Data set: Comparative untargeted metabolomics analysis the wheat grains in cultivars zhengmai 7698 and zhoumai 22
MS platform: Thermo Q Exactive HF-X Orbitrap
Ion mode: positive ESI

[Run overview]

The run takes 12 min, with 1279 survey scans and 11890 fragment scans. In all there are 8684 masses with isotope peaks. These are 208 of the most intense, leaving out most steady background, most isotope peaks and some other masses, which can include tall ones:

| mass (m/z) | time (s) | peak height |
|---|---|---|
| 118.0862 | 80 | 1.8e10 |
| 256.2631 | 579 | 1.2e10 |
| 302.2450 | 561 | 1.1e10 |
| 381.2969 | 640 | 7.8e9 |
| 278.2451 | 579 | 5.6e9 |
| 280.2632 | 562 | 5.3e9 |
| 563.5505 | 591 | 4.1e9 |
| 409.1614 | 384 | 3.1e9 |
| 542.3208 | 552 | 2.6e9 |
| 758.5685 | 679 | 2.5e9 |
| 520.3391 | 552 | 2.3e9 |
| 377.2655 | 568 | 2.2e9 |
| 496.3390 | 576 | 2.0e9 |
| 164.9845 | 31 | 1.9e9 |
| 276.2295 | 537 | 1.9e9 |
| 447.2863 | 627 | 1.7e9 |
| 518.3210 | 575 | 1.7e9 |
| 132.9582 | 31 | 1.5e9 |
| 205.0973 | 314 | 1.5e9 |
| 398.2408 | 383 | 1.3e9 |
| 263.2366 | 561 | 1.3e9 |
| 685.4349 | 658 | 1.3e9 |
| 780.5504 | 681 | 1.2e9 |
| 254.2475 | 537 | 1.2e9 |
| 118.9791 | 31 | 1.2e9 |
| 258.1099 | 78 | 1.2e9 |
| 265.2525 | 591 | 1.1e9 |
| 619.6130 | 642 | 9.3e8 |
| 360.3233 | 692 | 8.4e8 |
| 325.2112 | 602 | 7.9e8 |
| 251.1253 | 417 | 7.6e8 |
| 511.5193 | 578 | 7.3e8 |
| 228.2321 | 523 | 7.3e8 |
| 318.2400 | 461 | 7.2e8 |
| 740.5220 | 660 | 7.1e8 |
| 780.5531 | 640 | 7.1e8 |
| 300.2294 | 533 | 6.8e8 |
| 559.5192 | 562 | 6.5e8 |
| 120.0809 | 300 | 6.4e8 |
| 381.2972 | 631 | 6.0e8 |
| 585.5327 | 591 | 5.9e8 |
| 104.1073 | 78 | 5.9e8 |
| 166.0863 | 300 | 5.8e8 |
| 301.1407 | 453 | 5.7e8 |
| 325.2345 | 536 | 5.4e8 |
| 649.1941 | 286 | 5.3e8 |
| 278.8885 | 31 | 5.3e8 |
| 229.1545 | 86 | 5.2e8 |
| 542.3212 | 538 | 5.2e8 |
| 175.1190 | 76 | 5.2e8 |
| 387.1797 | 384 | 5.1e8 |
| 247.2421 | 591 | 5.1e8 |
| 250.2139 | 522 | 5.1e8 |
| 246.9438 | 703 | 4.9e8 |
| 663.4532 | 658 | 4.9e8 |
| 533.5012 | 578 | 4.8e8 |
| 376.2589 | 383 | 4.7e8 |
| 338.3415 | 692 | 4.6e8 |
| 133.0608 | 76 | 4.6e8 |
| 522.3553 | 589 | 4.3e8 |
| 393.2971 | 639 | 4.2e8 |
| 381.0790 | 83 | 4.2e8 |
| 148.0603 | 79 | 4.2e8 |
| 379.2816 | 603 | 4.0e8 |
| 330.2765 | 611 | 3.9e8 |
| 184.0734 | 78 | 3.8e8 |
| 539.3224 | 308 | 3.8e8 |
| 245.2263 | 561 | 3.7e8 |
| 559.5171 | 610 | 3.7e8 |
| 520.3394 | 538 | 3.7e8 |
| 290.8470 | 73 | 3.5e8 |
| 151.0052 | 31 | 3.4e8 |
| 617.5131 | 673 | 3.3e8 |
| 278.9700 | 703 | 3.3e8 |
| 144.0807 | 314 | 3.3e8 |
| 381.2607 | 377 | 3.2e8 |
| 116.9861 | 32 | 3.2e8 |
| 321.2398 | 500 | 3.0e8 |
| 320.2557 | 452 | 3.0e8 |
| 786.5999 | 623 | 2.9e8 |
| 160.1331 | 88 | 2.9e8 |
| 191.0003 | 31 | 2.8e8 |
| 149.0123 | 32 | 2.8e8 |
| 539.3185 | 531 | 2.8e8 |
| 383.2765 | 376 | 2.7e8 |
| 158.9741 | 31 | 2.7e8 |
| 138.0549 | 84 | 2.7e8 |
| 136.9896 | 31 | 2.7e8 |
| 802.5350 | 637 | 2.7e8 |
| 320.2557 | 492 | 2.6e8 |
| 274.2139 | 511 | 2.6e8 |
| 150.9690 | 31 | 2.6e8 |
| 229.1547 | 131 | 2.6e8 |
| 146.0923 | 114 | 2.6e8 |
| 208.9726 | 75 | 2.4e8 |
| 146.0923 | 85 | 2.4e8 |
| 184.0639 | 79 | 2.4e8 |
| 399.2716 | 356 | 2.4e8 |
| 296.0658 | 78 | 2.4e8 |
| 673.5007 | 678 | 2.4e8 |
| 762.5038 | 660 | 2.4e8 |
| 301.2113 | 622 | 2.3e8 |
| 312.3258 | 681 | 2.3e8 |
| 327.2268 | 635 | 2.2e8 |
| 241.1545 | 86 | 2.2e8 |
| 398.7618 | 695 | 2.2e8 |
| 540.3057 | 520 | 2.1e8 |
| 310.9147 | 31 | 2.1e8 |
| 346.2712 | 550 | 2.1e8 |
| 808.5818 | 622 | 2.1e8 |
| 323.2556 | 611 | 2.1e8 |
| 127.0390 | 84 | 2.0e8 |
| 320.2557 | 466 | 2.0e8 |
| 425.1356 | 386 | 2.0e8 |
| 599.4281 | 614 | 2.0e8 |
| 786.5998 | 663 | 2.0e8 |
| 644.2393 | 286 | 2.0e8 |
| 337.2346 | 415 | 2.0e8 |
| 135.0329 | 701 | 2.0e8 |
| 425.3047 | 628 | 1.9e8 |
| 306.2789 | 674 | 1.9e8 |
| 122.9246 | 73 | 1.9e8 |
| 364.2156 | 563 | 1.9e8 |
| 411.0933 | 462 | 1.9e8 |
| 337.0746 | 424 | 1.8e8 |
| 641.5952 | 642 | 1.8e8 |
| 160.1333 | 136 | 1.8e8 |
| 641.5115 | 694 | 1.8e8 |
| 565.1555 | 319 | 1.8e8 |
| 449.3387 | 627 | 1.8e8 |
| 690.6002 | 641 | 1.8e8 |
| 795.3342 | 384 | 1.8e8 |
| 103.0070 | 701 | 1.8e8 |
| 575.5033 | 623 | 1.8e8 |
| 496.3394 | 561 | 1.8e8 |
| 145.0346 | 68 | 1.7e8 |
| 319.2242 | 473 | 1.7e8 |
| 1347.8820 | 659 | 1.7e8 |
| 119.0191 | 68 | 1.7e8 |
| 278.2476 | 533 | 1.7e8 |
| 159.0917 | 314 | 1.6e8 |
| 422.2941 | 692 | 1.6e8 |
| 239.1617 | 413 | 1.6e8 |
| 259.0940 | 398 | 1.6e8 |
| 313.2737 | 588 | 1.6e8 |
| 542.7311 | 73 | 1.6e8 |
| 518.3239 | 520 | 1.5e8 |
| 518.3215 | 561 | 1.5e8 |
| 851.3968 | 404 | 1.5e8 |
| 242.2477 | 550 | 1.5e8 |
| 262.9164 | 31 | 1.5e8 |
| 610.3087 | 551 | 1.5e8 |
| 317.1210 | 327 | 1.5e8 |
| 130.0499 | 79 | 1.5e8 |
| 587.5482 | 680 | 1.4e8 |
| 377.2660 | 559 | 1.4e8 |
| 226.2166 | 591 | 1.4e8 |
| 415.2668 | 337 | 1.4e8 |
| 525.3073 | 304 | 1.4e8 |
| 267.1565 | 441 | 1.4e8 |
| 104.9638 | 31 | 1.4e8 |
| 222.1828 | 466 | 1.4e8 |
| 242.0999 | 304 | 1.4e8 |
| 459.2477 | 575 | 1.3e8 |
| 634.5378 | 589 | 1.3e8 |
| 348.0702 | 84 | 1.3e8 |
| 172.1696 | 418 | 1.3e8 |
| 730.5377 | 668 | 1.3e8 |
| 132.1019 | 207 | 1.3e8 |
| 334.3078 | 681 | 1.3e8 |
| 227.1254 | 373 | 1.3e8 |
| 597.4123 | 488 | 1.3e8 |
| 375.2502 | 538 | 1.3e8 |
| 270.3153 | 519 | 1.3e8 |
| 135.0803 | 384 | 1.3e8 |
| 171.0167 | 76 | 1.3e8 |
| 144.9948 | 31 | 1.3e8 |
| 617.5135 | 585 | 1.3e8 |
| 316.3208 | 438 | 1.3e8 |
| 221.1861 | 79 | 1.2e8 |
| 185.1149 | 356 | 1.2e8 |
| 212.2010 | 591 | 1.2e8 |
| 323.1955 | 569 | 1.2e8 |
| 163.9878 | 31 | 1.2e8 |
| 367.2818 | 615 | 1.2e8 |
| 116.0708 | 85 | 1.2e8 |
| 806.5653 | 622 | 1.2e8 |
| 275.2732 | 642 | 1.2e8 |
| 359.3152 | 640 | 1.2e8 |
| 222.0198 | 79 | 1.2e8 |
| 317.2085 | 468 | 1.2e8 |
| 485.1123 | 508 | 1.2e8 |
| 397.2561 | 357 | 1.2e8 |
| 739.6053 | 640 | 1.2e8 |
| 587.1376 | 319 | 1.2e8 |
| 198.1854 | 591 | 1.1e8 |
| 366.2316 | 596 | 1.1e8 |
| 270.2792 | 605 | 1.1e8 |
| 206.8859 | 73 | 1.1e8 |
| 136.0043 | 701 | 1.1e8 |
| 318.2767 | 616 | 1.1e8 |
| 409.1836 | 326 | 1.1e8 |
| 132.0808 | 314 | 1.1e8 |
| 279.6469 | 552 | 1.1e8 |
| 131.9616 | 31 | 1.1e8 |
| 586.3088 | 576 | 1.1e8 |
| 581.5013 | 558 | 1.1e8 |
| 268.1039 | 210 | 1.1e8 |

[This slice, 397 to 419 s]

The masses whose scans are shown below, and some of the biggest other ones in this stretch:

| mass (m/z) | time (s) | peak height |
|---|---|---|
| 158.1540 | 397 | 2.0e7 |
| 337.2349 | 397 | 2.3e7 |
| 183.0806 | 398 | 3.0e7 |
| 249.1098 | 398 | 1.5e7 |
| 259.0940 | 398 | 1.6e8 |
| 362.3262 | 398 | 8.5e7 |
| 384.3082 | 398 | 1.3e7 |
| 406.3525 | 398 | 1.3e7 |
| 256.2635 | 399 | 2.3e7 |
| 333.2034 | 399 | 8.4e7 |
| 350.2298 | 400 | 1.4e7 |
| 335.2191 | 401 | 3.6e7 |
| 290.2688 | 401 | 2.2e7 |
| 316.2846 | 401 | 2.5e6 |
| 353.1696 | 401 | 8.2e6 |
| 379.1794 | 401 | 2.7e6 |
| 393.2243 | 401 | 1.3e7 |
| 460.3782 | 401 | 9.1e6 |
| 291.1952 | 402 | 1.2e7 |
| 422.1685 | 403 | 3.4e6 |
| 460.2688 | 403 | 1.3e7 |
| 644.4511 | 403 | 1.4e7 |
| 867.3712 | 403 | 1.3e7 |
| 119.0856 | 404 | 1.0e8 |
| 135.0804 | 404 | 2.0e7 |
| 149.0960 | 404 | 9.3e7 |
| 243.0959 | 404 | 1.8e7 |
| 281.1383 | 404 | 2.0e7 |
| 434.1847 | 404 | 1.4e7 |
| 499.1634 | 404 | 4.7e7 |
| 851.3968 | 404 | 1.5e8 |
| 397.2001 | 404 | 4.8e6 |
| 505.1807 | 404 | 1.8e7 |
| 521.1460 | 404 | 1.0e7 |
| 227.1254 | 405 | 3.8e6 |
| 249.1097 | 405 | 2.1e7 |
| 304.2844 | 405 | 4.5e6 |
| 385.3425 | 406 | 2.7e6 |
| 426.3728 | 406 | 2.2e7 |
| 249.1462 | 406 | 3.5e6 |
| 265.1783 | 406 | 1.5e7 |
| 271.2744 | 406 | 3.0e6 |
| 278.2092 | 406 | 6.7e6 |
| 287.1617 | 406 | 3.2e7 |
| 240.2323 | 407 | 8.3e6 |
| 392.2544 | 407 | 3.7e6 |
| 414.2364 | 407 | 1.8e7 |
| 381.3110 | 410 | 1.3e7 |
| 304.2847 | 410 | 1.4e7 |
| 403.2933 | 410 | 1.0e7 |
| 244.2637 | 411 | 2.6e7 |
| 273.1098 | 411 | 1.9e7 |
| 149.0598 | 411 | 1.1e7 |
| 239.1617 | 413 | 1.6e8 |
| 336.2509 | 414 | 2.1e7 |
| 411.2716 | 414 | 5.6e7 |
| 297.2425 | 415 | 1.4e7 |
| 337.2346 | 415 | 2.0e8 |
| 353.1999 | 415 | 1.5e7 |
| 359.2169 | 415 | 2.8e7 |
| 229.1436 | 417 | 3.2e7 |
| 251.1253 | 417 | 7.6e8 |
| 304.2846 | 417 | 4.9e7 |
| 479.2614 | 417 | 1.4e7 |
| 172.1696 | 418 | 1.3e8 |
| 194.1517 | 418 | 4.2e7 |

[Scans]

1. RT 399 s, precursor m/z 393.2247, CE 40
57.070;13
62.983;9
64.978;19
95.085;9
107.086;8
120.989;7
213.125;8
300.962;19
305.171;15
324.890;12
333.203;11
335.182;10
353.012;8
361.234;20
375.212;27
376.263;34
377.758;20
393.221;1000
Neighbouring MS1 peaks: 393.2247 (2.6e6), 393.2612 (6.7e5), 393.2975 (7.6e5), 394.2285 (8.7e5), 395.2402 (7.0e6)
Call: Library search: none. No confident formula. Low-mass fragments fit 107.086 C8H11+, 95.085 C7H11+, 57.070 C4H9+.

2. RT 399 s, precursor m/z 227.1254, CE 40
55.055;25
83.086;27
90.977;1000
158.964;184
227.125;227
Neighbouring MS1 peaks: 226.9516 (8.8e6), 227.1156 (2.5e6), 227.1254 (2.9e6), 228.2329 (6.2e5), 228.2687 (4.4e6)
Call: Tentative composition C10H20NaO4+. The call may need more than this one scan. Much of the strong signal is not assigned to this ion. The spectrum may be mixed.

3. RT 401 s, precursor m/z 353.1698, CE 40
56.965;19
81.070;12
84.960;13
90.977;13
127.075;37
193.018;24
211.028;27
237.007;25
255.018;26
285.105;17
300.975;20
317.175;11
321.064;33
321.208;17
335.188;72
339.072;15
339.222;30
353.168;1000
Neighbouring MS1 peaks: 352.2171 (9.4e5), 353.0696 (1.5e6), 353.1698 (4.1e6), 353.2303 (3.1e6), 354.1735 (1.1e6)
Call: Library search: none. No confident formula. Low-mass fragments fit 81.070 C6H9+. The spectrum may be mixed.

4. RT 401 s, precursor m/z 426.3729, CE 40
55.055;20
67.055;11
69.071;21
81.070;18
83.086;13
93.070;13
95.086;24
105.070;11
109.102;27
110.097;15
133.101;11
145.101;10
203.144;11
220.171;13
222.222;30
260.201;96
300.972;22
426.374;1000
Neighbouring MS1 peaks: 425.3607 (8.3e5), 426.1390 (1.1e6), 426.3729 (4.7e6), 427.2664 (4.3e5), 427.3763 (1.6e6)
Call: Tentative composition C29H48NO+. Estimated probability 0.63.
Annotated peaks:
- m/z 55.055 C4H7+
- m/z 67.055 C5H7+
- m/z 69.071 C5H9+
- m/z 81.070 C6H9+
- m/z 83.086 C6H11+
- m/z 93.070 C7H9+
- m/z 95.086 C7H11+
- m/z 105.070 C8H9+
- m/z 109.102 C8H13+
- m/z 110.097 C7H12N+
- m/z 133.101 C10H13+
- m/z 145.101 C11H13+
- m/z 203.144 C14H19O+
- m/z 220.171 C14H22NO+
- m/z 222.222 C15H28N+
- m/z 260.201 C17H26NO+ (C12H22 lost)
- m/z 426.374 precursor

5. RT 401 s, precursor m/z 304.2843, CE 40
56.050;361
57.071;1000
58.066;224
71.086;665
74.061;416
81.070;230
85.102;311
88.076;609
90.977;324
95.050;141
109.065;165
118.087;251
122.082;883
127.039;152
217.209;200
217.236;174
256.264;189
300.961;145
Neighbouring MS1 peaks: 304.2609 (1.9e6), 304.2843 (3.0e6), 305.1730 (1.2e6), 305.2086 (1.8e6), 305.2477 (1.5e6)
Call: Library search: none. Candidate ion formulas, none certain: C17H38NO3+, score 0.75. Assuming C17H38NO3+: peaks explained: 256.264 C16H34NO+, 122.082 C4H12NO3+, 118.087 C5H12NO2+, 109.065 C7H9O+, 95.050 C6H7O+, 88.076 C4H10NO+, 85.102 C6H13+, 81.070 C6H9+, 74.061 C3H8NO+, 71.086 C5H11+, 58.066 C3H8N+, 57.071 C4H9+, 56.050 C3H6N+.

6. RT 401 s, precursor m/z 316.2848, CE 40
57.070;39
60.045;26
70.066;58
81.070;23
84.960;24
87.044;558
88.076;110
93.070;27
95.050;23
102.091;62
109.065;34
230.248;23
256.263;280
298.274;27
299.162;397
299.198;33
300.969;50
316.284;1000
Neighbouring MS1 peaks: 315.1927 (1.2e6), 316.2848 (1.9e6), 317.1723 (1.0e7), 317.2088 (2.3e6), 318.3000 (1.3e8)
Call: The ion is C18H38NO3+. Estimated probability 0.99.
Structure candidates for C18H37NO3 [M+H]+, most likely first:
- 2-[dodecyl(2-hydroxyethyl)amino]ethyl acetate, CCCCCCCCCCCCN(CCO)CCOC(C)=O, p=0.28
- something else, p=0.72
Annotated peaks:
- m/z 57.070 C4H9+
- m/z 60.045 C2H6NO+
- m/z 70.066 C4H8N+
- m/z 81.070 C6H9+
- m/z 87.044 C4H7O2+
- m/z 88.076 C4H10NO+
- m/z 93.070 C7H9+
- m/z 95.050 C6H7O+
- m/z 102.091 C5H12NO+
- m/z 109.065 C7H9O+
- m/z 230.248 C14H32NO+ (C4H6O2 lost)
- m/z 256.263 C16H34NO+ (C2H4O2 lost)
- m/z 298.274 C18H36NO2+ (H2O lost)
- m/z 316.284 precursor

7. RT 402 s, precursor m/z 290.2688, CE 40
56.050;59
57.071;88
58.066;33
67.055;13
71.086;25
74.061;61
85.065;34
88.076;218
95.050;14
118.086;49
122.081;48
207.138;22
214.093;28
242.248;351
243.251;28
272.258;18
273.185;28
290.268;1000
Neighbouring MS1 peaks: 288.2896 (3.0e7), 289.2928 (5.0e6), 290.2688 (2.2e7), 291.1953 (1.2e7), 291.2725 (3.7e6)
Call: C16H36NO3+; most likely C16H35NO3 as [M+H]+. No structure assigned. Estimated probability 0.87. Likely class: Organonitrogen compounds.
Structure candidates for C16H35NO3 [M+H]+, most likely first:
- N,N-bis(2-hydroxyethyl)dodecan-1-amine oxide, CCCCCCCCCCCC[N+]([O-])(CCO)CCO, p=0.49
- something else, p=0.51
Annotated peaks:
- m/z 56.050 C3H6N+
- m/z 57.071 C4H9+
- m/z 58.066 C3H8N+
- m/z 71.086 C5H11+
- m/z 74.061 C3H8NO+
- m/z 85.065 C5H9O+
- m/z 88.076 C4H10NO+
- m/z 95.050 C6H7O+
- m/z 118.086 C5H12NO2+ (C11H24O lost)
- m/z 122.081 C4H12NO3+ (C12H24 lost)
- m/z 242.248 C15H32NO+ (CH4O2 lost)
- m/z 272.258 C16H34NO2+ (H2O lost)
- m/z 290.268 precursor

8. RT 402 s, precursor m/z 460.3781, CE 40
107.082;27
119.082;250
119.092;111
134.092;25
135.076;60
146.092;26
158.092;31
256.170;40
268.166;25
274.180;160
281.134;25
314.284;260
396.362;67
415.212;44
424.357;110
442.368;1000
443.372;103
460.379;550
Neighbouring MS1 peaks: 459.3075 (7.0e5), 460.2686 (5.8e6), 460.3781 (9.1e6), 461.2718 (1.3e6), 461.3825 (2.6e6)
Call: C29H50NO3+; most likely C29H49NO3 as [M+H]+. No structure assigned. Estimated probability 0.75.
Annotated peaks:
- m/z 274.180 C17H24NO2+ (C12H26O lost)
- m/z 314.284 C22H36N+ (C7H14O3 lost)
- m/z 396.362 C28H46N+ (CH2O2 + H2O lost)
- m/z 424.357 C29H46NO+ (2 H2O lost)
- m/z 442.368 C29H48NO2+ (H2O lost)
- m/z 460.379 precursor

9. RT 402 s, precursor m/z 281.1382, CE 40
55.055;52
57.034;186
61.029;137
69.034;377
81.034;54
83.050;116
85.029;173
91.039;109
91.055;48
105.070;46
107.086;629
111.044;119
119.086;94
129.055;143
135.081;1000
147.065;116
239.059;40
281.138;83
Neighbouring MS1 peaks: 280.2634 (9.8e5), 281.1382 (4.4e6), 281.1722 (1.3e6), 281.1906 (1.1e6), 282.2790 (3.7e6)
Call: The ion is C15H21O5+. Estimated probability 1.00.
Structure candidates for C15H22O6 [M+H-H2O]+, most likely first:
- Cc1ccc(C2OC(CO)C(O)C(C(O)CO)O2)cc1C, p=0.27
- Cc1ccc(C2OCC(O)C(C(O)C(O)CO)O2)cc1C, p=0.09
- Cc1ccc(C2OCC(O)C(C(O)C(O)CO)O2)c(C)c1, p=0.07
- something else, p=0.57
Annotated peaks:
- m/z 55.055 C4H7+
- m/z 57.034 C3H5O+
- m/z 61.029 C2H5O2+
- m/z 69.034 C4H5O+
- m/z 81.034 C5H5O+
- m/z 83.050 C5H7O+ (C10H14O4 lost)
- m/z 85.029 C4H5O2+ (C11H16O3 lost)
- m/z 91.039 C3H7O3+ (C12H14O2 lost)
- m/z 91.055 C7H7+ (C8H14O5 lost)
- m/z 105.070 C8H9+ (C7H12O5 lost)
- m/z 107.086 C8H11+ (C7H10O5 lost)
- m/z 111.044 C6H7O2+ (C9H14O3 lost)
- m/z 119.086 C9H11+ (C6H10O5 lost)
- m/z 129.055 C6H9O3+ (C9H12O2 lost)
- m/z 135.081 C9H11O+ (C6H10O4 lost)
- m/z 147.065 C6H11O4+ (C9H10O lost)
- m/z 281.138 precursor

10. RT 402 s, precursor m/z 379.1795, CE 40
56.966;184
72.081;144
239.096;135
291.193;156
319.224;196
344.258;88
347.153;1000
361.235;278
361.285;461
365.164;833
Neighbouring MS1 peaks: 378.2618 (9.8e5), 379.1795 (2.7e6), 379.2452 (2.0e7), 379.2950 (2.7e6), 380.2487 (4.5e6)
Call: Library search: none. No confident formula. Losses from the precursor: CH4O to 347.153. Low-mass fragments fit 72.081 C4H10N+. The spectrum may be mixed.

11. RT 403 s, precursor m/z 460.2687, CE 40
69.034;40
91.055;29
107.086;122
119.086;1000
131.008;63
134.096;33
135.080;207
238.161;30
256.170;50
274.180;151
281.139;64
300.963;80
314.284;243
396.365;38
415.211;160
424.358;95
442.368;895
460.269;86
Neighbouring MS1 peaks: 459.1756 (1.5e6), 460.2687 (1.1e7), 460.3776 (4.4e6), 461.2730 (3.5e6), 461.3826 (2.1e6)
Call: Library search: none. No confident formula. Losses from the precursor: C2H7N to 415.211. Low-mass fragments fit 119.086 C9H11+, 107.086 C8H11+.

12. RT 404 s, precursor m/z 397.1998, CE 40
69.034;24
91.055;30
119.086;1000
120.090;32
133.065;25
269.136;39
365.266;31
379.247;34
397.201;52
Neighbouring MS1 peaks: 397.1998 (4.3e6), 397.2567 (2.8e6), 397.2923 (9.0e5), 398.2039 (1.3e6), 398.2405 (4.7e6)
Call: The ion is C24H29O5+. Estimated probability 0.96.
Structure candidates for C24H30O6 [M+H-H2O]+, most likely first:
- Dimethyldibenzylidene sorbitol, Cc1ccc(C2OC3COC(c4ccc(C)c(C)c4)OC3C(C(O)CO)O2)cc1C, p=0.21
- Cc1ccc(C)c(C2OC3COC(c4cc(C)ccc4C)OC3C(C(O)CO)O2)c1, p=0.07
- something else, p=0.72
Annotated peaks:
- m/z 119.086 C9H11+
- m/z 397.201 precursor

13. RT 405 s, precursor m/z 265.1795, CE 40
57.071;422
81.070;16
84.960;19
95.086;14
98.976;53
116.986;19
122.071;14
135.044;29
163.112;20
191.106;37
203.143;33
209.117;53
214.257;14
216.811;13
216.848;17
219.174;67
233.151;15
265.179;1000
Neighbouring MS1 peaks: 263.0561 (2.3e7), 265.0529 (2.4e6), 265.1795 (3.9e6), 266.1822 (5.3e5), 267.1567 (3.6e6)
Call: C16H25O3+; most likely C16H24O3 as [M+H]+. No structure assigned. This scan alone may not settle the call. Estimated probability 0.92.
Structure candidates for C16H24O3 [M+H]+, most likely first:
- 2-(3,5-ditert-butyl-4-hydroxyphenyl)acetic acid, CC(C)(C)c1cc(CC(=O)O)cc(C(C)(C)C)c1O, p=0.15
- 1-(3,5-ditert-butyl-4-hydroxyphenyl)-2-hydroxyethanone, CC(C)(C)c1cc(C(=O)CO)cc(C(C)(C)C)c1O (in silico), p=0.03
- something else, p=0.82
Annotated peaks:
- m/z 57.071 C4H9+
- m/z 135.044 C8H7O2+ (C8H18O lost)
- m/z 163.112 C11H15O+ (C5H10O2 lost)
- m/z 191.106 C12H15O2+ (C4H10O lost)
- m/z 203.143 C14H19O+ (C2H6O2 lost)
- m/z 209.117 C12H17O3+ (C4H8 lost)
- m/z 219.174 C15H23O+ (CH2O2 lost)
- m/z 265.179 precursor

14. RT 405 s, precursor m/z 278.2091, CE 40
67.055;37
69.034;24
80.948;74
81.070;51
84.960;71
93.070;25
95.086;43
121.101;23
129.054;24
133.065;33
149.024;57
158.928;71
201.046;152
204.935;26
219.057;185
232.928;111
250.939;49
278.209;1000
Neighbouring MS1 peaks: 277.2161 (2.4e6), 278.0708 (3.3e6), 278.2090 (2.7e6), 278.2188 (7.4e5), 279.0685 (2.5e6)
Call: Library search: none. No confident formula. Low-mass fragments fit 95.086 C7H11+, 81.070 C6H9+, 69.034 C4H5O+, 67.055 C5H7+. The spectrum may be mixed.

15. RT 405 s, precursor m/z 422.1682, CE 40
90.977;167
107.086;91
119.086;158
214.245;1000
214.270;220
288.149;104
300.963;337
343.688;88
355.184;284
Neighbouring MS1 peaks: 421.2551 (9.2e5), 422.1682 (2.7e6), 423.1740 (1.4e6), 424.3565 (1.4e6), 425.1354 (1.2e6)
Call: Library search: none. No confident formula. Low-mass fragments fit 119.086 C9H11+, 107.086 C8H11+.

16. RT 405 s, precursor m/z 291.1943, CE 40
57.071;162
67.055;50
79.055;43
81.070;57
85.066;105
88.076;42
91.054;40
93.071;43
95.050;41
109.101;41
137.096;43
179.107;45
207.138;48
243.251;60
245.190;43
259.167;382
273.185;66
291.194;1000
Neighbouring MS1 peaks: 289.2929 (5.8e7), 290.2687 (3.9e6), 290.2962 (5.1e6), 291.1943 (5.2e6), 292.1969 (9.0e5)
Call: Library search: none. No confident formula. Losses from the precursor: H2O to 273.185, CH2O2 to 245.190. Low-mass fragments fit 137.096 C9H13O+, 109.101 C8H13+, 95.050 C6H7O+, 93.071 C7H9+, 91.054 C7H7+, 88.076 C4H10NO+, 85.066 C5H9O+, 81.070 C6H9+, 79.055 C6H7+, 67.055 C5H7+, 57.071 C4H9+.

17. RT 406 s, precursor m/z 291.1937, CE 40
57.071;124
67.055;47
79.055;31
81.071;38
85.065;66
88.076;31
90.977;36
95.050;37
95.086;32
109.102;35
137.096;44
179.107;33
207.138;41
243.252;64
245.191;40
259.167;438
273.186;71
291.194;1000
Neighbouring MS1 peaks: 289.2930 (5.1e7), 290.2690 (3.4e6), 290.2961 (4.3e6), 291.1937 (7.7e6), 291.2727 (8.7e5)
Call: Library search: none. Candidate ion formulas, none certain: C16H28NaO3+, score 0.13. Losses from the precursor: CH4O to 259.167. Low-mass fragments fit 109.102 C8H13+, 95.086 C7H11+, 95.050 C6H7O+, 88.076 C4H10NO+, 85.065 C5H9O+, 81.071 C6H9+, 79.055 C6H7+, 67.055 C5H7+, 57.071 C4H9+.

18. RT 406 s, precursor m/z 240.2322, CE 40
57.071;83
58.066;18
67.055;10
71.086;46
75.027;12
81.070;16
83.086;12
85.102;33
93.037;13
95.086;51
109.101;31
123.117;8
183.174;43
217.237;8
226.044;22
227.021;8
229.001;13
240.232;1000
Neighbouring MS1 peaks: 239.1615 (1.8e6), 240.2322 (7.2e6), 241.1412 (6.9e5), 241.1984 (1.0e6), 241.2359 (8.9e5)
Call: The ion is C15H30NO+. Estimated probability 1.00.
Structure candidates for C15H31NO2 [M+H-H2O]+, most likely first:
- Lauric isopropanolamide, CCCCCCCCCCCC(=O)NCC(C)O, p=0.15
- N-(3-hydroxypropyl)dodecanamide, CCCCCCCCCCCC(=O)NCCCO, p=0.08
- something else, p=0.77
Annotated peaks:
- m/z 57.071 C4H9+ (C11H21NO lost)
- m/z 58.066 C3H8N+ (C12H22O lost)
- m/z 67.055 C5H7+ (C10H23NO lost)
- m/z 71.086 C5H11+ (C10H19NO lost)
- m/z 81.070 C6H9+ (C9H21NO lost)
- m/z 83.086 C6H11+ (C9H19NO lost)
- m/z 85.102 C6H13+ (C9H17NO lost)
- m/z 95.086 C7H11+ (C8H19NO lost)
- m/z 109.101 C8H13+ (C7H17NO lost)
- m/z 123.117 C9H15+ (C6H15NO lost)
- m/z 183.174 C12H23O+ (C3H7N lost)
- m/z 240.232 precursor

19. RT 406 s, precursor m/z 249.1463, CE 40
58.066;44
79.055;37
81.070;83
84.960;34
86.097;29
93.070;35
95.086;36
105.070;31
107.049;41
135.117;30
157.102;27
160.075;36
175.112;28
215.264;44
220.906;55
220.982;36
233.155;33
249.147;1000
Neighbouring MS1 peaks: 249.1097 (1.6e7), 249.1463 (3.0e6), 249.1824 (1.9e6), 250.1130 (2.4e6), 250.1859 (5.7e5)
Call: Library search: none. No confident formula. Low-mass fragments fit 135.117 C10H15+, 95.086 C7H11+, 93.070 C7H9+, 86.097 C5H12N+, 81.070 C6H9+, 79.055 C6H7+, 58.066 C3H8N+. The spectrum may be mixed.

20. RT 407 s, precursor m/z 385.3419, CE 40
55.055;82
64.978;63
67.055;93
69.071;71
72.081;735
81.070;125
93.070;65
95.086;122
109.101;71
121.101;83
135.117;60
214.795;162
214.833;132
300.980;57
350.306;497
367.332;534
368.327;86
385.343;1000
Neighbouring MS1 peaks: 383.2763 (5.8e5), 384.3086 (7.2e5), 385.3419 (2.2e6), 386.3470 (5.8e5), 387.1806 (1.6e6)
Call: C22H45N2O3+; most likely C22H44N2O3 as [M+H]+. No structure assigned. Estimated probability 0.94.
Annotated peaks:
- m/z 55.055 C4H7+
- m/z 67.055 C5H7+
- m/z 69.071 C5H9+
- m/z 72.081 C4H10N+
- m/z 81.070 C6H9+
- m/z 93.070 C7H9+
- m/z 95.086 C7H11+
- m/z 109.101 C8H13+
- m/z 121.101 C9H13+
- m/z 135.117 C10H15+
- m/z 350.306 C22H40NO2+ (H2O + NH3 lost)
- m/z 367.332 C22H43N2O2+ (H2O lost)
- m/z 385.343 precursor

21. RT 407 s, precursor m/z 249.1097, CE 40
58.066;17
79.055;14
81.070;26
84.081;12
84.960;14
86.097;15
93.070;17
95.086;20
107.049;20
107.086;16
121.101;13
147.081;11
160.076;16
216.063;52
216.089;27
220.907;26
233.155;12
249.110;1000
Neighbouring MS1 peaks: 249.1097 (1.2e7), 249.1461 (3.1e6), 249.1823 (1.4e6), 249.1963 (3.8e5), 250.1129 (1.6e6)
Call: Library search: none. No confident formula. Low-mass fragments fit 121.101 C9H13+, 107.086 C8H11+, 95.086 C7H11+, 93.070 C7H9+, 86.097 C5H12N+, 84.081 C5H10N+, 81.070 C6H9+, 79.055 C6H7+, 58.066 C3H8N+.

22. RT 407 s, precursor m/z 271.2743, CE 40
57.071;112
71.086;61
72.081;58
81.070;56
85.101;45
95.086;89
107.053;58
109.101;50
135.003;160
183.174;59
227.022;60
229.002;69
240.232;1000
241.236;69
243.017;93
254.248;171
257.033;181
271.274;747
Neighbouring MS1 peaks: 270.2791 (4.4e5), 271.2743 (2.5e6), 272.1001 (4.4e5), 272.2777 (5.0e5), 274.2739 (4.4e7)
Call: C16H35N2O+; most likely C16H34N2O as [M+H]+. No structure assigned. Estimated probability 0.91.
Structure candidates for C16H34N2O [M+H]+, most likely first:
- N-[3-(methylamino)propyl]dodecanamide, CCCCCCCCCCCC(=O)NCCCNC, p=0.49
- something else, p=0.51
Annotated peaks:
- m/z 57.071 C4H9+
- m/z 71.086 C5H11+
- m/z 72.081 C4H10N+ (C12H25NO lost)
- m/z 81.070 C6H9+
- m/z 85.101 C6H13+ (C10H22N2O lost)
- m/z 95.086 C7H11+
- m/z 109.101 C8H13+
- m/z 183.174 C12H23O+ (C4H12N2 lost)
- m/z 240.232 C15H30NO+ (CH5N lost)
- m/z 254.248 C16H32NO+ (NH3 lost)
- m/z 271.274 precursor

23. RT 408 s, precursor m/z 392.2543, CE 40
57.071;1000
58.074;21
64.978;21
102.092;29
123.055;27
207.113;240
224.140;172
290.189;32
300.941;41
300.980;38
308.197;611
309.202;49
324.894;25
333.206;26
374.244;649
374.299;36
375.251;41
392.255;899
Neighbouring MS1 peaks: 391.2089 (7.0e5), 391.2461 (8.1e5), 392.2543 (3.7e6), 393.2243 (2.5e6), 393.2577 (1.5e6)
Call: C21H34N3O4+; most likely C21H33N3O4 as [M+H]+. No structure assigned. Estimated probability 0.75.
Structure candidates for C21H33N3O4 [M+H]+, most likely first:
- CC(C)(C)C(=O)Nc1cc(NC(=O)C(C)(C)C)c(O)c(NC(=O)C(C)(C)C)c1 (in silico), p=0.19
- something else, p=0.81
Annotated peaks:
- m/z 57.071 C4H9+
- m/z 207.113 C11H15N2O2+ (C10H19NO2 lost)
- m/z 224.140 C11H18N3O2+ (C10H16O2 lost)
- m/z 308.197 C16H26N3O3+ (C5H8O lost)
- m/z 374.244 C21H32N3O3+ (H2O lost)
- m/z 392.255 precursor

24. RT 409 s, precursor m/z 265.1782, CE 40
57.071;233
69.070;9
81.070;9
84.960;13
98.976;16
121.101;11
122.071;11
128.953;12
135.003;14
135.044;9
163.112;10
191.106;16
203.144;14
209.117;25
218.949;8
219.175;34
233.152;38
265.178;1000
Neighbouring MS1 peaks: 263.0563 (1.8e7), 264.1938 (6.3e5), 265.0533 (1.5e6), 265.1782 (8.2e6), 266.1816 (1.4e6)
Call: Tentative composition C14H26NaO3+. Estimated probability 0.63.
Annotated peaks:
- m/z 57.071 C4H9+
- m/z 69.070 C5H9+ (C9H17NaO3 lost)
- m/z 121.101 C9H13+
- m/z 163.112 C11H15O+
- m/z 233.152 C13H22NaO2+ (CH4O lost)
- m/z 265.178 precursor

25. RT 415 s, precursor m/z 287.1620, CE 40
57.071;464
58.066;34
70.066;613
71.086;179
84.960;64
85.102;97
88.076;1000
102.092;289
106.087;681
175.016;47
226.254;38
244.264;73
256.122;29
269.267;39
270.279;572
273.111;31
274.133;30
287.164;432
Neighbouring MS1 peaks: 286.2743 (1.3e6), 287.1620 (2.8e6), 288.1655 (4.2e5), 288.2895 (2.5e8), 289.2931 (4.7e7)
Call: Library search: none. No confident formula. Low-mass fragments fit 106.087 C4H12NO2+, 102.092 C5H12NO+, 88.076 C4H10NO+, 85.102 C6H13+, 71.086 C5H11+, 70.066 C4H8N+, 57.071 C4H9+.

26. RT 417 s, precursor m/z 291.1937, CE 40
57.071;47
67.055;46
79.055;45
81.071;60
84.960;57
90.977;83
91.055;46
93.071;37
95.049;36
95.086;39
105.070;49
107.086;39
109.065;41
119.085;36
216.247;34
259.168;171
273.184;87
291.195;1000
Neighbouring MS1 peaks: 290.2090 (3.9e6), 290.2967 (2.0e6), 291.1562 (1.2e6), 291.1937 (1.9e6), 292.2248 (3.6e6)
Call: Tentative composition C18H27O3+. Estimated probability 0.70. The spectrum may be mixed.
Annotated peaks:
- m/z 57.071 C4H9+
- m/z 67.055 C5H7+
- m/z 79.055 C6H7+
- m/z 81.071 C6H9+
- m/z 91.055 C7H7+
- m/z 93.071 C7H9+ (C11H18O3 lost)
- m/z 95.049 C6H7O+ (C12H20O2 lost)
- m/z 95.086 C7H11+ (C11H16O3 lost)
- m/z 105.070 C8H9+ (C10H18O3 lost)
- m/z 107.086 C8H11+ (C10H16O3 lost)
- m/z 109.065 C7H9O+ (C11H18O2 lost)
- m/z 119.085 C9H11+ (C9H16O3 lost)
- m/z 291.195 precursor

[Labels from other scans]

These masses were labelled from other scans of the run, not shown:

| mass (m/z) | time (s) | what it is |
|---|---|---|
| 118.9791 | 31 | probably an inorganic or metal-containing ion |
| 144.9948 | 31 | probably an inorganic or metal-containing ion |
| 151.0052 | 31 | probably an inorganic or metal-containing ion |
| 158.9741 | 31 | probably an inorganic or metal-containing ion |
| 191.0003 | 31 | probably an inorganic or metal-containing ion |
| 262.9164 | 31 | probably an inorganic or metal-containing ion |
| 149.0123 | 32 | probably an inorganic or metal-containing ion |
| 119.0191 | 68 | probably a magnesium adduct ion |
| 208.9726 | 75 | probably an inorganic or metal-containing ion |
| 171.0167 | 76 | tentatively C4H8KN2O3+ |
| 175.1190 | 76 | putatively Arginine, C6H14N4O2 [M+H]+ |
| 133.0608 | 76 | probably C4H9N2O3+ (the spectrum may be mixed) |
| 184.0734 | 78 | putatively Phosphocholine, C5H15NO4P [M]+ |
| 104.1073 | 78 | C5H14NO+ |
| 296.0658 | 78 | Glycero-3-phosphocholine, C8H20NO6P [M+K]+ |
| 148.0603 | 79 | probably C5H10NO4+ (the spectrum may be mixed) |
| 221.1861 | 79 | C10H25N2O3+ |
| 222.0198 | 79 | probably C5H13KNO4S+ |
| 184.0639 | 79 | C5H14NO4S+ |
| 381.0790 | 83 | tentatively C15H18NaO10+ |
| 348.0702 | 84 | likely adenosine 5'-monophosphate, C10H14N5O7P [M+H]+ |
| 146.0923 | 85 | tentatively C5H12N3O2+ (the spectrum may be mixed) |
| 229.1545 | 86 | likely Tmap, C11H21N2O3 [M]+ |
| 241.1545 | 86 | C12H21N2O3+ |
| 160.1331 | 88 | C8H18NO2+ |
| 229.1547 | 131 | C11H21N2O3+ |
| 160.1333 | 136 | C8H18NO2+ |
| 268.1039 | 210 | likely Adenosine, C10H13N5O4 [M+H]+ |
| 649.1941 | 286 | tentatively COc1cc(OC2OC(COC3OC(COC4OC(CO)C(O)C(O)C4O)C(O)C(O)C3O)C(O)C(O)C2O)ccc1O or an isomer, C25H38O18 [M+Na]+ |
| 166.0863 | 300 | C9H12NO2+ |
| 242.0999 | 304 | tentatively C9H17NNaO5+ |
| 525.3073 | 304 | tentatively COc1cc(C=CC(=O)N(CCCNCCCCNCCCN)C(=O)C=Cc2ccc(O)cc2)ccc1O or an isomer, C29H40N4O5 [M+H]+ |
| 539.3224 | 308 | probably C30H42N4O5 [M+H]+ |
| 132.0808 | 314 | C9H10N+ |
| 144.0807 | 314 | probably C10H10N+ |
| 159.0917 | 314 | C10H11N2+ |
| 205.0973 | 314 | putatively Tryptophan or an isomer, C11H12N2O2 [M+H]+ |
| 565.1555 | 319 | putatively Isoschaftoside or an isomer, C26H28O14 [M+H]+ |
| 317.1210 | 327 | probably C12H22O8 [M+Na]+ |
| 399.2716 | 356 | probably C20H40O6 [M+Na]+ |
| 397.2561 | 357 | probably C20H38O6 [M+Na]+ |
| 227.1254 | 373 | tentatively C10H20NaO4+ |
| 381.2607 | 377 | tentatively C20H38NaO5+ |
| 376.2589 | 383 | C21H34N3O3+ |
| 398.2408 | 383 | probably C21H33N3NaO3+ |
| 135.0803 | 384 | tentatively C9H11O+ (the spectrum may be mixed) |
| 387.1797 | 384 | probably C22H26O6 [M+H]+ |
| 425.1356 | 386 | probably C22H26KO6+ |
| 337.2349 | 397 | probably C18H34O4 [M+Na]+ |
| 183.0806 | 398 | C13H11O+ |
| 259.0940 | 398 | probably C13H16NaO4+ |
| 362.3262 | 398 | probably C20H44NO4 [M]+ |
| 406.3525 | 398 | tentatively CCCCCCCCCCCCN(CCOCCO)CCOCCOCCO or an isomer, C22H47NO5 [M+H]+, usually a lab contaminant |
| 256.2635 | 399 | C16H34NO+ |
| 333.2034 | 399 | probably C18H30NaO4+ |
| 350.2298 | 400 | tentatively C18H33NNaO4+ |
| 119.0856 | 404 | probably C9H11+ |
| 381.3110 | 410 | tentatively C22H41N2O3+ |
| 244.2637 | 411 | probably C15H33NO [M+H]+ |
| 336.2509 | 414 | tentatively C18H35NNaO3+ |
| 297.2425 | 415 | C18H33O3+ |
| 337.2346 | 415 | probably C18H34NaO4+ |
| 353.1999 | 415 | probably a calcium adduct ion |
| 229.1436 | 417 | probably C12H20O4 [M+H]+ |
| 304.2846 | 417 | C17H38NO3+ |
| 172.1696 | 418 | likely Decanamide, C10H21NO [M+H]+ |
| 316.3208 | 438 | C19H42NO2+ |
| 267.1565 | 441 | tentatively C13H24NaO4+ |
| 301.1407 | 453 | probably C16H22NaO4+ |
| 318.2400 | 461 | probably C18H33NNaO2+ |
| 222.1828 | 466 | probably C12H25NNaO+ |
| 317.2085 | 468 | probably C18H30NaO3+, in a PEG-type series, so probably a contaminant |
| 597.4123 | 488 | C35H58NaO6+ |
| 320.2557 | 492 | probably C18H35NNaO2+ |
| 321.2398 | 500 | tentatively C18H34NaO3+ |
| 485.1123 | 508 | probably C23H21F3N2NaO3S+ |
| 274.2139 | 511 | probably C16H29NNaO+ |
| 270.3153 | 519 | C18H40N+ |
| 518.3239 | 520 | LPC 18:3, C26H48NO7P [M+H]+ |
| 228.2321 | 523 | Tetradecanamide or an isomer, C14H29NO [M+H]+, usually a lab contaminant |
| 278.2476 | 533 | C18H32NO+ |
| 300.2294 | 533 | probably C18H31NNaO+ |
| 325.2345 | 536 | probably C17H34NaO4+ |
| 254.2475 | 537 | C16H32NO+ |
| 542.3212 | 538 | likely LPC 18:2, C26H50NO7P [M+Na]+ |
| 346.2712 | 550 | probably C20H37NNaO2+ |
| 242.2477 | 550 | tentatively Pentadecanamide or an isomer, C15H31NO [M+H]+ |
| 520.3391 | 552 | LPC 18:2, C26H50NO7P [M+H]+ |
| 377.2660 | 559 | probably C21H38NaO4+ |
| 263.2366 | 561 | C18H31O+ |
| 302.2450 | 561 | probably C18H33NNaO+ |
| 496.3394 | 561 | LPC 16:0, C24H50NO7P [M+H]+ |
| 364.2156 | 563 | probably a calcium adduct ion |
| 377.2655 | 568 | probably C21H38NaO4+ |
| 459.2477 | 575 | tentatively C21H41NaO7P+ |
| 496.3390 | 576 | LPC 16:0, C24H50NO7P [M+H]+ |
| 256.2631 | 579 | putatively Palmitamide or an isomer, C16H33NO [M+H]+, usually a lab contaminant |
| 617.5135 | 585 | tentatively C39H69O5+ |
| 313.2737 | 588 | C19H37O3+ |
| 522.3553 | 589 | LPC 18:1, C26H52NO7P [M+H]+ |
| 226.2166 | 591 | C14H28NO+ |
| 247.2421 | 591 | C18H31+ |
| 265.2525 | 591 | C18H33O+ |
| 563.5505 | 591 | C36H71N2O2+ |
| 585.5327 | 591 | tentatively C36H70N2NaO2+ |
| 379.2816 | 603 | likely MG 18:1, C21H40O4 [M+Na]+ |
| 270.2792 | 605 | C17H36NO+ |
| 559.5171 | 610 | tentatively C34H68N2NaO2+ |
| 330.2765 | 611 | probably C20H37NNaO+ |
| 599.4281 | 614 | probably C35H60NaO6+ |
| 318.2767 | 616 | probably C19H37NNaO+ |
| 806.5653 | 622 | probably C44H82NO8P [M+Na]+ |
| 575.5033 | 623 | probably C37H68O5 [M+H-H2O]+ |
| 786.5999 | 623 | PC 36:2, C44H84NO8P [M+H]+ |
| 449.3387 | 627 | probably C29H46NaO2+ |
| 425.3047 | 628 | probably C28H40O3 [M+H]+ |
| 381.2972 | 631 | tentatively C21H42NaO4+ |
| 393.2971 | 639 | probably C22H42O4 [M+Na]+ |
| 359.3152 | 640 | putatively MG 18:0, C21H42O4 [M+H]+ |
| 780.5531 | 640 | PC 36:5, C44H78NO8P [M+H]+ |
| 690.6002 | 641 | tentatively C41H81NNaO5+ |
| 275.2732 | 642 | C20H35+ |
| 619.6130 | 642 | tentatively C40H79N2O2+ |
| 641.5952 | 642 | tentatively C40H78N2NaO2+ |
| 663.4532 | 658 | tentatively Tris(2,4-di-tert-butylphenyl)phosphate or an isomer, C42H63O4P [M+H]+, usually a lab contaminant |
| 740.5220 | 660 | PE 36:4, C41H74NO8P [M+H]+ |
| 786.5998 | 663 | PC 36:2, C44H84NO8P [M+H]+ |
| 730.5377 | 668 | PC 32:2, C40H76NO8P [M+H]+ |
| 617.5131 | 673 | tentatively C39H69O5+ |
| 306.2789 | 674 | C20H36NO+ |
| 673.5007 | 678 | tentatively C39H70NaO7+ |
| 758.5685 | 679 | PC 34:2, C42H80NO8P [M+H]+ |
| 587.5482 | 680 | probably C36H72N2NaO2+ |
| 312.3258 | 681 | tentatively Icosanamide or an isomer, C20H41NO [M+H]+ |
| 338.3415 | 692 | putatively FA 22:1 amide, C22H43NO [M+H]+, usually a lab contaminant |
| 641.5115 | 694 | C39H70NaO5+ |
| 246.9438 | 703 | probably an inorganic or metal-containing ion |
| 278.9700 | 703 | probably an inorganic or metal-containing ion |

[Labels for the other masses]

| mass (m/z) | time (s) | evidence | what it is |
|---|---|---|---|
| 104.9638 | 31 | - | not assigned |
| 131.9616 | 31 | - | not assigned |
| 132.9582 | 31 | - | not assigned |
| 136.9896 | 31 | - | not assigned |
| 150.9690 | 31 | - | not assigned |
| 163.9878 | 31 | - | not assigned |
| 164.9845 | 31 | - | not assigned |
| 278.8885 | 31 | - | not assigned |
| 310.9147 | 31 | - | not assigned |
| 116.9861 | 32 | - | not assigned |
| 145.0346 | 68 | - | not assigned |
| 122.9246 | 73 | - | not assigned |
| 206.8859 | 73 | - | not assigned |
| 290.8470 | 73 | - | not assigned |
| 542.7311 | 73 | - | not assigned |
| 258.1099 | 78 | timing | probably [M+H]+ of the molecule that gives 296.0658 (Glycero-3-phosphocholine) |
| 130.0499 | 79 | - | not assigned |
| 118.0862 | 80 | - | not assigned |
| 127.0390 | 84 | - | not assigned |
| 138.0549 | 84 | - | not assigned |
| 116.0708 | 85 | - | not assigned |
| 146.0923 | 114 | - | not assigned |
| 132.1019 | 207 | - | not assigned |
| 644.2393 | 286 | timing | probably [M+NH4]+ of the molecule that gives 649.1941 (C25H38O18) |
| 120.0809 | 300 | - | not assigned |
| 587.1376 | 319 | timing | probably [M+Na]+ of the molecule that gives 565.1555 (putatively Isoschaftoside or an isomer) |
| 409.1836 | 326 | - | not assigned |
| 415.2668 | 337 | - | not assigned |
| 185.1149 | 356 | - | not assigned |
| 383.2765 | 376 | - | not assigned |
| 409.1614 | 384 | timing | probably [M+Na]+ of the molecule that gives 387.1797 (C22H26O6) |
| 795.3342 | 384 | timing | probably [2M+Na]+ of the molecule that gives 387.1797 (C22H26O6) |
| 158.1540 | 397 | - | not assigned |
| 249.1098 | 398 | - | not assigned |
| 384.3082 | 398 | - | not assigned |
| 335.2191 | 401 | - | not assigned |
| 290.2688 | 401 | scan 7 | probably C16H35NO3 [M+H]+ |
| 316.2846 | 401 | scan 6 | C18H38NO3+ |
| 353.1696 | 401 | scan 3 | not assigned |
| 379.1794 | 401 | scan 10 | not assigned |
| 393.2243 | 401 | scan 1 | not assigned |
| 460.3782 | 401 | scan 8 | probably C29H49NO3 [M+H]+ |
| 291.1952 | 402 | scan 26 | tentatively C18H27O3+ (the spectrum may be mixed) |
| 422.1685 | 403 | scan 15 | not assigned |
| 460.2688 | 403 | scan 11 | not assigned |
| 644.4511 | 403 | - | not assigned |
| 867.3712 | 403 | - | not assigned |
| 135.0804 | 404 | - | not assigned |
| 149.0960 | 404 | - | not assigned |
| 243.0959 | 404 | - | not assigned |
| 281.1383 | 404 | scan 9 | C15H21O5+ |
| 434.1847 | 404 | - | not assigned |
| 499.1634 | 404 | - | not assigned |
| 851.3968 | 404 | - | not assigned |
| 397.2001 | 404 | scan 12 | C24H29O5+ |
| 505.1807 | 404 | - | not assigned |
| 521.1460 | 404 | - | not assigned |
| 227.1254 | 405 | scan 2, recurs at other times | tentatively C10H20NaO4+ (the spectrum may be mixed) (perhaps background, or a peak's tail) |
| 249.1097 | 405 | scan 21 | not assigned |
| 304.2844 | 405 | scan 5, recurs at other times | not assigned (perhaps background, or a peak's tail) |
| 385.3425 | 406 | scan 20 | probably C22H44N2O3 [M+H]+ |
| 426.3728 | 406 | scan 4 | tentatively C29H48NO+ |
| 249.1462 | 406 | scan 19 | not assigned |
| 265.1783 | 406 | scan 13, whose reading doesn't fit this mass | not assigned |
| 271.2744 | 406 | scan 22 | probably C16H34N2O [M+H]+ |
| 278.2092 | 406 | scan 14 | not assigned |
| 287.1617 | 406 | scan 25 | not assigned |
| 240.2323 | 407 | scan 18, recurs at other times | C15H30NO+ (perhaps background, or a peak's tail) |
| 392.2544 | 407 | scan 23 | probably C21H33N3O4 [M+H]+ |
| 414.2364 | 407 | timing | probably [M+Na]+ of the molecule that gives 392.2544 (C21H33N3O4) |
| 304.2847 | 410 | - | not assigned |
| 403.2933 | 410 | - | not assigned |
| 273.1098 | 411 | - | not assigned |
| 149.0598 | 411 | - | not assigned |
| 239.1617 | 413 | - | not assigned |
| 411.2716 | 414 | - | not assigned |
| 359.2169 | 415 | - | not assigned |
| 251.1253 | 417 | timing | probably [M+Na]+ of the molecule that gives 229.1436 (C12H20O4) |
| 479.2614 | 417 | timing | probably [2M+Na]+ of the molecule that gives 229.1436 (C12H20O4) |
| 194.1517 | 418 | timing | probably [M+Na]+ of the molecule that gives 172.1696 (likely Decanamide) |
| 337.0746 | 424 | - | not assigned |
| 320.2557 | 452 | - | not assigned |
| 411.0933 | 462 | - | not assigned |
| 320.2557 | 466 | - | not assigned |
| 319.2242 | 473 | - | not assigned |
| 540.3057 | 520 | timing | probably [M+Na]+ of the molecule that gives 518.3239 (LPC 18:3) |
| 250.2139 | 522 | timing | probably [M+Na]+ of the molecule that gives 228.2321 (Tetradecanamide or an isomer), usually a lab contaminant |
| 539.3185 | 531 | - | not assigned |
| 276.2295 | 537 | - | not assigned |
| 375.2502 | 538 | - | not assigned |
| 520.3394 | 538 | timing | probably [M+H]+ of the molecule that gives 542.3212 (likely LPC 18:2) |
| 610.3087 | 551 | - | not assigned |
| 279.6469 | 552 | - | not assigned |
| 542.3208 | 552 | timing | probably [M+Na]+ of the molecule that gives 520.3391 (LPC 18:2) |
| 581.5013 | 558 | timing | probably [2M+Na]+ of the molecule that gives 302.2450 (C18H33NO) |
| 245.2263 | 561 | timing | probably [M+H-H2O]+ of the molecule that gives 263.2366 (C18H30O) |
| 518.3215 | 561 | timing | probably [M+Na]+ of the molecule that gives 496.3394 (LPC 16:0) |
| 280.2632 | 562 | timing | probably [M+H]+ of the molecule that gives 302.2450 (C18H33NO) |
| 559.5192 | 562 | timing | probably [2M+H]+ of the molecule that gives 302.2450 (C18H33NO) |
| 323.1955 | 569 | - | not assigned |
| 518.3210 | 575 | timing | probably [M+Na]+ of the molecule that gives 496.3390 (LPC 16:0) |
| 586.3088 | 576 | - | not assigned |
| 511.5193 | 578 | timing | probably [2M+H]+ of the molecule that gives 256.2631 (putatively Palmitamide or an isomer), usually a lab contaminant |
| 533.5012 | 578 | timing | probably [2M+Na]+ of the molecule that gives 256.2631 (putatively Palmitamide or an isomer), usually a lab contaminant |
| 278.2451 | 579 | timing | probably [M+Na]+ of the molecule that gives 256.2631 (putatively Palmitamide or an isomer), usually a lab contaminant |
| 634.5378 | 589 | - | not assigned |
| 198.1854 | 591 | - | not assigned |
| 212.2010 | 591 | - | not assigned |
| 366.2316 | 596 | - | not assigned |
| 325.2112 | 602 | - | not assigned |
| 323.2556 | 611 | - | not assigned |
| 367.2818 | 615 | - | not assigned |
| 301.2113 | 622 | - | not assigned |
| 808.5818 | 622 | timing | probably [M+Na]+ of the molecule that gives 786.5999 (PC 36:2) |
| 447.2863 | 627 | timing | probably [M+Na]+ of the molecule that gives 425.3047 (C28H40O3) |
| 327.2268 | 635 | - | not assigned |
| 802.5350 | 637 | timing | probably [M+Na]+ of the molecule that gives 780.5531 (PC 36:5) |
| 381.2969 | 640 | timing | probably [M+Na]+ of the molecule that gives 359.3152 (putatively MG 18:0) |
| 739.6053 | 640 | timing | probably [2M+Na]+ of the molecule that gives 359.3152 (putatively MG 18:0) |
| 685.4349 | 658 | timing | probably [M+Na]+ of the molecule that gives 663.4532 (tentatively Tris(2,4-di-tert-butylphenyl)phosphate or an isomer), usually a lab contaminant |
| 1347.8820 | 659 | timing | probably [2M+Na]+ of the molecule that gives 663.4532 (tentatively Tris(2,4-di-tert-butylphenyl)phosphate or an isomer), usually a lab contaminant |
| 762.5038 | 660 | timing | probably [M+Na]+ of the molecule that gives 740.5220 (PE 36:4) |
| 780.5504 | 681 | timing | probably [M+Na]+ of the molecule that gives 758.5685 (PC 34:2) |
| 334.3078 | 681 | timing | probably [M+Na]+ of the molecule that gives 312.3258 (tentatively Icosanamide or an isomer) |
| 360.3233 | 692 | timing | probably [M+Na]+ of the molecule that gives 338.3415 (putatively FA 22:1 amide), usually a lab contaminant |
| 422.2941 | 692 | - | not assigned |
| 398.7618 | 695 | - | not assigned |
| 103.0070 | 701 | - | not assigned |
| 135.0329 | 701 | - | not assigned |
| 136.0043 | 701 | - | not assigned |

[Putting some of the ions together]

- At 78 s, 2 masses probably come from one molecule, Glycero-3-phosphocholine (C8H20NO6P): 296.0658 [M+K]+ and 258.1099 [M+H]+.
- At 286 s, 2 masses probably come from one molecule, tentatively COc1cc(OC2OC(COC3OC(COC4OC(CO)C(O)C(O)C4O)C(O)C(O)C3O)C(O)C(O)C2O)ccc1O or an isomer (C25H38O18): 649.1941 [M+Na]+ and 644.2393 [M+NH4]+.
- At 319 s, 2 masses probably come from one molecule, putatively Isoschaftoside or an isomer (C26H28O14): 565.1555 [M+H]+ and 587.1376 [M+Na]+.
- At 384 s, 3 masses probably come from one molecule, C22H26O6: 387.1797 [M+H]+, 409.1614 [M+Na]+ and 795.3342 [2M+Na]+.
- At 407 s, 2 masses probably come from one molecule, C21H33N3O4: 392.2544 [M+H]+ and 414.2364 [M+Na]+.
- At 417 s, 3 masses probably come from one molecule, C12H20O4: 229.1436 [M+H]+, 251.1253 [M+Na]+ and 479.2614 [2M+Na]+.
- At 418 s, 2 masses probably come from one molecule, likely Decanamide (C10H21NO): 172.1696 [M+H]+ and 194.1517 [M+Na]+.
- At 520 s, 2 masses probably come from one molecule, LPC 18:3 (C26H48NO7P): 518.3239 [M+H]+ and 540.3057 [M+Na]+.
- At 523 s, 2 masses probably come from one molecule, Tetradecanamide or an isomer (C14H29NO), usually a lab contaminant: 228.2321 [M+H]+ and 250.2139 [M+Na]+.
- At 538 s, 2 masses probably come from one molecule, likely LPC 18:2 (C26H50NO7P): 542.3212 [M+Na]+ and 520.3394 [M+H]+.
- At 552 s, 2 masses probably come from one molecule, LPC 18:2 (C26H50NO7P): 520.3391 [M+H]+ and 542.3208 [M+Na]+.
- At 561 s, 2 masses probably come from one molecule, LPC 16:0 (C24H50NO7P): 496.3394 [M+H]+ and 518.3215 [M+Na]+.
- At 561 s, 4 masses probably come from one molecule, C18H33NO: 302.2450 [M+Na]+, 280.2632 [M+H]+, 559.5192 [2M+H]+ and 581.5013 [2M+Na]+.
- At 561 s, 2 masses probably come from one molecule, C18H30O: 263.2366 [M+H]+ and 245.2263 [M+H-H2O]+.
- At 576 s, 2 masses probably come from one molecule, LPC 16:0 (C24H50NO7P): 496.3390 [M+H]+ and 518.3210 [M+Na]+.
- At 579 s, 4 masses probably come from one molecule, putatively Palmitamide or an isomer (C16H33NO), usually a lab contaminant: 256.2631 [M+H]+, 278.2451 [M+Na]+, 511.5193 [2M+H]+ and 533.5012 [2M+Na]+.
- At 623 s, 2 masses probably come from one molecule, PC 36:2 (C44H84NO8P): 786.5999 [M+H]+ and 808.5818 [M+Na]+.
- At 628 s, 2 masses probably come from one molecule, C28H40O3: 425.3047 [M+H]+ and 447.2863 [M+Na]+.
- At 640 s, 3 masses probably come from one molecule, putatively MG 18:0 (C21H42O4): 359.3152 [M+H]+, 381.2969 [M+Na]+ and 739.6053 [2M+Na]+.
- At 640 s, 2 masses probably come from one molecule, PC 36:5 (C44H78NO8P): 780.5531 [M+H]+ and 802.5350 [M+Na]+.
- At 658 s, 3 masses probably come from one molecule, tentatively Tris(2,4-di-tert-butylphenyl)phosphate or an isomer (C42H63O4P), usually a lab contaminant: 663.4532 [M+H]+, 685.4349 [M+Na]+ and 1347.8820 [2M+Na]+.
- At 660 s, 2 masses probably come from one molecule, PE 36:4 (C41H74NO8P): 740.5220 [M+H]+ and 762.5038 [M+Na]+.
- At 679 s, 2 masses probably come from one molecule, PC 34:2 (C42H80NO8P): 758.5685 [M+H]+ and 780.5504 [M+Na]+.
- At 681 s, 2 masses probably come from one molecule, tentatively Icosanamide or an isomer (C20H41NO): 312.3258 [M+H]+ and 334.3078 [M+Na]+.
- At 692 s, 2 masses probably come from one molecule, putatively FA 22:1 amide (C22H43NO), usually a lab contaminant: 338.3415 [M+H]+ and 360.3233 [M+Na]+.